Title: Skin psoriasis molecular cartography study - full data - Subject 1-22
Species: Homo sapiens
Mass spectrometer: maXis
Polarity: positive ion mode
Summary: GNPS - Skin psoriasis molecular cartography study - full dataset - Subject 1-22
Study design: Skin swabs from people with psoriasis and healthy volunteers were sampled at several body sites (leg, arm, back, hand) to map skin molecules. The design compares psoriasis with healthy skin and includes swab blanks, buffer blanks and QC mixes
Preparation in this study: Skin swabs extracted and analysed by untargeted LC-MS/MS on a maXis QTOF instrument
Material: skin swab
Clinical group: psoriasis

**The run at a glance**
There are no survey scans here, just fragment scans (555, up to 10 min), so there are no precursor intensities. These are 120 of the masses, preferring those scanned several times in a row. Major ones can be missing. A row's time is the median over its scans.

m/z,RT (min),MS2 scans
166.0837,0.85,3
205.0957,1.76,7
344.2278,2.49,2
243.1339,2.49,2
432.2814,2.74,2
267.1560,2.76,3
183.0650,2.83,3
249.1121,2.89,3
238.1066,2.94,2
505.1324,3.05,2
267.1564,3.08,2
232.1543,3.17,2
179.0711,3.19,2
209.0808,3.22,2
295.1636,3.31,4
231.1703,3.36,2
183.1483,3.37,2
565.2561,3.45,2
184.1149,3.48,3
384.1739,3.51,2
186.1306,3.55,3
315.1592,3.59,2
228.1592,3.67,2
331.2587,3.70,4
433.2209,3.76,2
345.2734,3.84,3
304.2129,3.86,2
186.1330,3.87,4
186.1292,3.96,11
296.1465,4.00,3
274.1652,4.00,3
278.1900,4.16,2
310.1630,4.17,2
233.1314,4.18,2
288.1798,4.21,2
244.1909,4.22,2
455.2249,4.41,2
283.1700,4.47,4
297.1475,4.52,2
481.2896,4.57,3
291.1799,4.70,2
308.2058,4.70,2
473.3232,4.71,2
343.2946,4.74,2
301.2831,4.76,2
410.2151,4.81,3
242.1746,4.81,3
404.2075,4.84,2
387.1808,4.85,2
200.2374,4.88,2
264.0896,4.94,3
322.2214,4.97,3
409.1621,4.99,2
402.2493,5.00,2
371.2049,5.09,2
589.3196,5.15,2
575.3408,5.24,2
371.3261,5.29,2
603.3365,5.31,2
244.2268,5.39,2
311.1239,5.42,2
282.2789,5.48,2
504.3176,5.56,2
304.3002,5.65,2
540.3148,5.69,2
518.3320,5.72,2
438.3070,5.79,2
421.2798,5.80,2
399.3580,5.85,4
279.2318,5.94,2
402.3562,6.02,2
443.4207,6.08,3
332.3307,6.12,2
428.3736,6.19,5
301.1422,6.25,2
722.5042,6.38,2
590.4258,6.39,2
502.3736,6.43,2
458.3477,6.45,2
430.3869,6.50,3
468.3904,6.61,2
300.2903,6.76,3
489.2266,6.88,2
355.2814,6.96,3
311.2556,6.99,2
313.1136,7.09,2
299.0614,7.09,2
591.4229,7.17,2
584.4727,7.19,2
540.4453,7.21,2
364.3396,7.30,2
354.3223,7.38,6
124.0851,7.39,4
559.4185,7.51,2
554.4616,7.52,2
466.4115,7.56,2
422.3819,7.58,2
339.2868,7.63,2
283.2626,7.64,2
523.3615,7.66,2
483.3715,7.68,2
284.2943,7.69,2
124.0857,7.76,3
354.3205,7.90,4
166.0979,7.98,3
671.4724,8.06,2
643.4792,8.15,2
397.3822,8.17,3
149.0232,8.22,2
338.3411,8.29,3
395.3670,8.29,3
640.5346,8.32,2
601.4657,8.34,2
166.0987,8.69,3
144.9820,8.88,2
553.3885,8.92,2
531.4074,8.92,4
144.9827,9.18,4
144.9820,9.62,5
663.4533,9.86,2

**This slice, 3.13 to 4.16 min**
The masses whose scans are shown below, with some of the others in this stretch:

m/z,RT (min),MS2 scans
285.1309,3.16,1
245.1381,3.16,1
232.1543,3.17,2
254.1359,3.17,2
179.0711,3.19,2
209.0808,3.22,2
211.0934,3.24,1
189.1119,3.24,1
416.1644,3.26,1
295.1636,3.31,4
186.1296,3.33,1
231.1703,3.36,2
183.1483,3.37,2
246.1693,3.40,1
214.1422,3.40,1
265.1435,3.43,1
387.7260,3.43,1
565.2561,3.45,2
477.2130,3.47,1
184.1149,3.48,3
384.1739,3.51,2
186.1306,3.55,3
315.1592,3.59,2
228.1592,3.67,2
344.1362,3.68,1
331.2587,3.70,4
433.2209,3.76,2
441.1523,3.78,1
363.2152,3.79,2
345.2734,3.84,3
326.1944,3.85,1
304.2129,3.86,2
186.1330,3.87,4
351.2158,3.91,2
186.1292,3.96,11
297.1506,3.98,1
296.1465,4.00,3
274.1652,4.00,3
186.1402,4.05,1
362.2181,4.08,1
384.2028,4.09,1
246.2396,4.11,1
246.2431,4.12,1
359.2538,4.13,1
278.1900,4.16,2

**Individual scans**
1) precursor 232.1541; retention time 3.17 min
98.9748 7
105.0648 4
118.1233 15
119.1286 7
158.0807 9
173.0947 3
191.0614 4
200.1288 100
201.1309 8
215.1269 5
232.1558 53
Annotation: The ion is C11H22NO4+.
Assigned peaks: 118.1233 C6H16NO+; 158.0807 C7H12NO3+; 200.1288 C10H18NO3+; 215.1269 C11H19O4+; 232.1558 C11H22NO4+ precursor

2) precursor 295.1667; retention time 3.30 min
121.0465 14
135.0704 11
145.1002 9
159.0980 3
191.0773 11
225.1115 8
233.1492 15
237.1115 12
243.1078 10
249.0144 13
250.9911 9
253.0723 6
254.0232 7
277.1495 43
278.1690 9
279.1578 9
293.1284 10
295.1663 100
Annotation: Tentative composition C15H23N2O4+. This scan alone may not settle the call.

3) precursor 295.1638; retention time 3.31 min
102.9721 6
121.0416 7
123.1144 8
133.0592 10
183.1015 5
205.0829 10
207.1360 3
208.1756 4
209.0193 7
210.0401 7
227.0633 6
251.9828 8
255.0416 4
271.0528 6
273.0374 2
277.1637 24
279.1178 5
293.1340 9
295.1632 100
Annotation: Tentative composition C15H23N2O4+. This scan alone may not settle the call.

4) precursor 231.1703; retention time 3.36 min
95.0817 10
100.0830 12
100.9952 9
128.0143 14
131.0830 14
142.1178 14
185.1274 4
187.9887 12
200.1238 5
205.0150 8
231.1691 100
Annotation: Tentative composition C11H23N2O3+. This scan alone may not settle the call.

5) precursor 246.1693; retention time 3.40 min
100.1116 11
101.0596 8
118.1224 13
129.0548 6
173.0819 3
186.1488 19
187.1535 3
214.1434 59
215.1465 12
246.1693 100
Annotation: The ion is C12H24NO4+.
Assigned peaks: 100.1116 C6H14N+; 101.0596 C5H9O2+; 118.1224 C6H16NO+; 129.0548 C6H9O3+; 173.0819 C8H13O4+; 186.1488 C10H20NO2+; 214.1434 C11H20NO3+; 246.1693 C12H24NO4+ precursor

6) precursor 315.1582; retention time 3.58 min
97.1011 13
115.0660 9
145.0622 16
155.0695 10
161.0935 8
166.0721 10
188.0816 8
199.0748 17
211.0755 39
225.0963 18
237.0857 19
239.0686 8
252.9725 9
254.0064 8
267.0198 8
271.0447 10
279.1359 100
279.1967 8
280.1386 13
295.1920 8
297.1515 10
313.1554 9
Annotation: C19H23O4+; most likely C19H22O4 as [M+H]+. No structure assigned.
Assigned peaks: 97.1011 C7H13+; 155.0695 C8H11O3+; 199.0748 C13H11O2+; 211.0755 C14H11O2+; 279.1359 C19H19O2+

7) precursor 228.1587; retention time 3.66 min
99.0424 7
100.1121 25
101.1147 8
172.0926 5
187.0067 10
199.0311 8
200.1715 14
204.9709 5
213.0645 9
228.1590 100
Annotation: Tentative composition C12H22NO3+.

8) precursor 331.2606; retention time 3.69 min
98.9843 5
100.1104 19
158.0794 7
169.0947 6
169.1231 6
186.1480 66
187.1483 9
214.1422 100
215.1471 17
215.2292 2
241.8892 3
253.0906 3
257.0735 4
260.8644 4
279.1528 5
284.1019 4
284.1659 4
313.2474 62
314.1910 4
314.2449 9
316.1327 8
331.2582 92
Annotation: Ranked ion formulas (unconfirmed): C17H35N2O4+ 0.70. If right, neutral C17H34N2O4, [M+H]+. Under C17H35N2O4+: peaks explained: 313.2474 C17H33N2O3+, 214.1422 C11H20NO3+, 186.1480 C10H20NO2+, 169.1231 C10H17O2+. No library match.

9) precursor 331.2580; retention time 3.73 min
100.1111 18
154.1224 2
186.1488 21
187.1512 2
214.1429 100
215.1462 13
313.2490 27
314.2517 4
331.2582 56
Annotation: C17H35N2O4+; most likely C17H34N2O4 as [M+H]+. No structure assigned.
Assigned peaks: 100.1111 C6H14N+; 186.1488 C10H20NO2+; 214.1429 C11H20NO3+; 313.2490 C17H33N2O3+; 331.2582 C17H35N2O4+ precursor

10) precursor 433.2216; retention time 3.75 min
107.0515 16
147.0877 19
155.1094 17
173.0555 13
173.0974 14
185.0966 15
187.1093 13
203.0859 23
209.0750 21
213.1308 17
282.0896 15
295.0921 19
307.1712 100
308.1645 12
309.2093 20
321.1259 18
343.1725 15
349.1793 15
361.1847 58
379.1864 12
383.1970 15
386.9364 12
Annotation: Tentative composition C24H33O7+. This scan alone may not settle the call. Much of the strong signal is not assigned to this ion.

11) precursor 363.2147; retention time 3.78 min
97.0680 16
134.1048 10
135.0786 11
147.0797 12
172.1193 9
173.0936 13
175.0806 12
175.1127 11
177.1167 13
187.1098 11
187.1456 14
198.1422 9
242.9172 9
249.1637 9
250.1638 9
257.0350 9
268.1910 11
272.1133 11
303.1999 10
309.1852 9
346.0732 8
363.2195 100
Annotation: The ion is C21H31O5+. This scan alone may not settle the call.

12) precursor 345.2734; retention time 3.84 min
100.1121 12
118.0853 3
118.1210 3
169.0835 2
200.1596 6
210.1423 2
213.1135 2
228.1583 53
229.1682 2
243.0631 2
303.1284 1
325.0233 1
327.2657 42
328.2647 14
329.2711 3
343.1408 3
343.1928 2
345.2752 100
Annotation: C18H37N2O4+; most likely C18H36N2O4 as [M+H]+. No structure assigned. This scan alone may not settle the call.
Possible structures for C18H36N2O4 [M+H]+ (probability): N,N'-bis[(2S)-1-hydroxy-4-methylpentan-2-yl]hexanediamide, CC(C)CC(CO)NC(=O)CCCCC(=O)NC(CO)CC(C)C (0.10); bis[2-(diethylamino)ethyl] hexanedioate, CCN(CC)CCOC(=O)CCCCC(=O)OCCN(CC)CC (0.04); something else (0.86)
Assigned peaks: 100.1121 C6H14N+; 118.0853 C5H12NO2+; 228.1583 C12H22NO3+; 229.1682 C15H21N2+; 327.2657 C18H35N2O3+; 345.2752 C18H37N2O4+ precursor

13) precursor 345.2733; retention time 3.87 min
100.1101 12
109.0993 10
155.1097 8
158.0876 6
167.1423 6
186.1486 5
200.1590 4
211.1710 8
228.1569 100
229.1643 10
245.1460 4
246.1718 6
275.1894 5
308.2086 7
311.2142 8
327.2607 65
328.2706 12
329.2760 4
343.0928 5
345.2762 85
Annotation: Tentative composition C18H37N2O4+. This scan alone may not settle the call.

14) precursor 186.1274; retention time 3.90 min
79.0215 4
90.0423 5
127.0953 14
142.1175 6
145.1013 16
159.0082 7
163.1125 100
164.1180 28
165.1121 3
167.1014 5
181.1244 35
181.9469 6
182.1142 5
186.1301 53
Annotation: Low-mass fragments fit 145.1013 C11H13+. No confident formula. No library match.

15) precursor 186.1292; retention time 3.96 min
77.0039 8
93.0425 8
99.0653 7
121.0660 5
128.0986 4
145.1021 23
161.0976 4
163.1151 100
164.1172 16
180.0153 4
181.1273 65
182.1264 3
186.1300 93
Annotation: Low-mass fragments fit 145.1021 C11H13+. No confident formula. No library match.

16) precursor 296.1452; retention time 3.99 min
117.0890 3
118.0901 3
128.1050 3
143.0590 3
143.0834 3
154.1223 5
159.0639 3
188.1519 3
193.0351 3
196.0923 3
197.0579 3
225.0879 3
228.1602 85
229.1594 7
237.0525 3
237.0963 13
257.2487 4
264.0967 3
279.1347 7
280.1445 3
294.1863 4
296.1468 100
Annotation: C13H23NNaO5+; most likely C13H23NO5 as [M+Na]+. No structure assigned. Another ion of the same compound would help confirm this.
Assigned peaks: 154.1223 C9H16NO+; 228.1602 C12H22NO3+; 296.1468 C13H23NNaO5+ precursor

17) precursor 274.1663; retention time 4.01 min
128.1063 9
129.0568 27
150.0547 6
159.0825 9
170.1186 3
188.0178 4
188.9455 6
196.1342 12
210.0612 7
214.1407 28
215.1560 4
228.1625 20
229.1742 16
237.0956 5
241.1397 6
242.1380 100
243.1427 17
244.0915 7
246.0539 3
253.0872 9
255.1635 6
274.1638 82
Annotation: Comes out with scan 16, and together they fit one molecule, C13H23NO5, as [M+Na]+ there and [M+H]+ here. Without that clue: Ranked ion formulas (unconfirmed): C13H24NO5+ 0.23. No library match.

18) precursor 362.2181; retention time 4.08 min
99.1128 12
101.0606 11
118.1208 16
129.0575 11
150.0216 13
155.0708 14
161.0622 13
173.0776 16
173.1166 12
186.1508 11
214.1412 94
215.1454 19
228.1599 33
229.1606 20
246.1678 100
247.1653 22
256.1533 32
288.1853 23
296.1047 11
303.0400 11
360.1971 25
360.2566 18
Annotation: Low-mass fragments fit 155.0708 C8H11O3+, 101.0606 C5H9O2+. No confident formula. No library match.

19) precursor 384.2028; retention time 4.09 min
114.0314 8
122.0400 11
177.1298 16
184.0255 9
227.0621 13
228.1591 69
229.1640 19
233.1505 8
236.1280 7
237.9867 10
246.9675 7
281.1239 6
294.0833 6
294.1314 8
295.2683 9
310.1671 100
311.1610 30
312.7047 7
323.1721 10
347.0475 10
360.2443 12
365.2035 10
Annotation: No confident formula. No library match.

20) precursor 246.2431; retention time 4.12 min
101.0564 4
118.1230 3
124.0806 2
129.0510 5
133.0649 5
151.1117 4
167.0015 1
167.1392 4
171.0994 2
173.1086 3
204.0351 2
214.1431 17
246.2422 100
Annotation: The ion is C14H32NO2+. This scan alone may not settle the call.

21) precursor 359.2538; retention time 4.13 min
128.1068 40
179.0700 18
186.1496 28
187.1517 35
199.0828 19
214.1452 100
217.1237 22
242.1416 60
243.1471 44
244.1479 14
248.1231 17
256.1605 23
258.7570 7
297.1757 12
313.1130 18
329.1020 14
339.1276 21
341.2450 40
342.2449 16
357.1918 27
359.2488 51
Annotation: Losses from the precursor: H2O to 341.2450. Ranked ion formulas (unconfirmed): C18H35N2O5+ 0.72. If right, neutral C18H34N2O5, [M+H]+. Under C18H35N2O5+: peaks explained: 341.2450 C18H33N2O4+, 214.1452 C11H20NO3+, 186.1496 C10H20NO2+, 179.0700 C10H11O3+, 128.1068 C7H14NO+. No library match.

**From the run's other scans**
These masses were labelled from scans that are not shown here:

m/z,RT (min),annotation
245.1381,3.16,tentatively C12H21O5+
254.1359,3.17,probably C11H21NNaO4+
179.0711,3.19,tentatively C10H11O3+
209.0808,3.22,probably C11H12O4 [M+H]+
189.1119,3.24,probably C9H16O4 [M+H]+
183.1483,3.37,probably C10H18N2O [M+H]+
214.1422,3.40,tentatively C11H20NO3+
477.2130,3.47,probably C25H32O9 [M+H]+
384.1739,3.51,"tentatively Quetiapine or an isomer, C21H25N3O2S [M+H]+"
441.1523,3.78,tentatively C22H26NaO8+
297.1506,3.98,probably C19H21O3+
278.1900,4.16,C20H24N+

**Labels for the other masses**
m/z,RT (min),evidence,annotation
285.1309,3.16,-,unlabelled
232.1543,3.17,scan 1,C11H22NO4+
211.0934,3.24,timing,probably [M+Na]+ of the molecule that gives 189.1119 (C9H16O4)
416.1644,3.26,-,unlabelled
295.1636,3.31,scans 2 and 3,tentatively C15H23N2O4+
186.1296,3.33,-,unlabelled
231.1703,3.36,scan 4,tentatively C11H23N2O3+
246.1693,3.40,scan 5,C12H24NO4+
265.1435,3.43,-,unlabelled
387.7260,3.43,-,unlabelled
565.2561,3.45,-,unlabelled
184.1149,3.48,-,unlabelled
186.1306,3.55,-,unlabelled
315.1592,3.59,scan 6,probably C19H22O4 [M+H]+
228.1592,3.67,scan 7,tentatively C12H22NO3+
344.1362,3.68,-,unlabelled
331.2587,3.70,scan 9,probably C17H34N2O4 [M+H]+
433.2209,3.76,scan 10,tentatively C24H33O7+ (the spectrum may be mixed)
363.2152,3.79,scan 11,probably C21H31O5+
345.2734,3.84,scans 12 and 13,probably C18H36N2O4 [M+H]+
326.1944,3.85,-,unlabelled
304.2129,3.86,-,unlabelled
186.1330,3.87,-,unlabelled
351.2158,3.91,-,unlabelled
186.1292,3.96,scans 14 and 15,unlabelled
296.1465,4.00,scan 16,probably C13H23NO5 [M+Na]+
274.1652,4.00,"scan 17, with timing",probably [M+H]+ of the molecule that gives 296.1465 (C13H23NO5)
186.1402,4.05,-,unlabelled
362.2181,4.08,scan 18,unlabelled
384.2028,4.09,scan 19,unlabelled
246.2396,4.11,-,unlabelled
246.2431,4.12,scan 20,probably C14H32NO2+
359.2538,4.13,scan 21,unlabelled

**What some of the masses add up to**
- At 3.24 min, 2 masses probably come from one molecule, C9H16O4: 189.1119 [M+H]+ and 211.0934 [M+Na]+.
- At 4.00 min, 2 masses probably come from one molecule, C13H23NO5: 296.1465 [M+Na]+ and 274.1652 [M+H]+.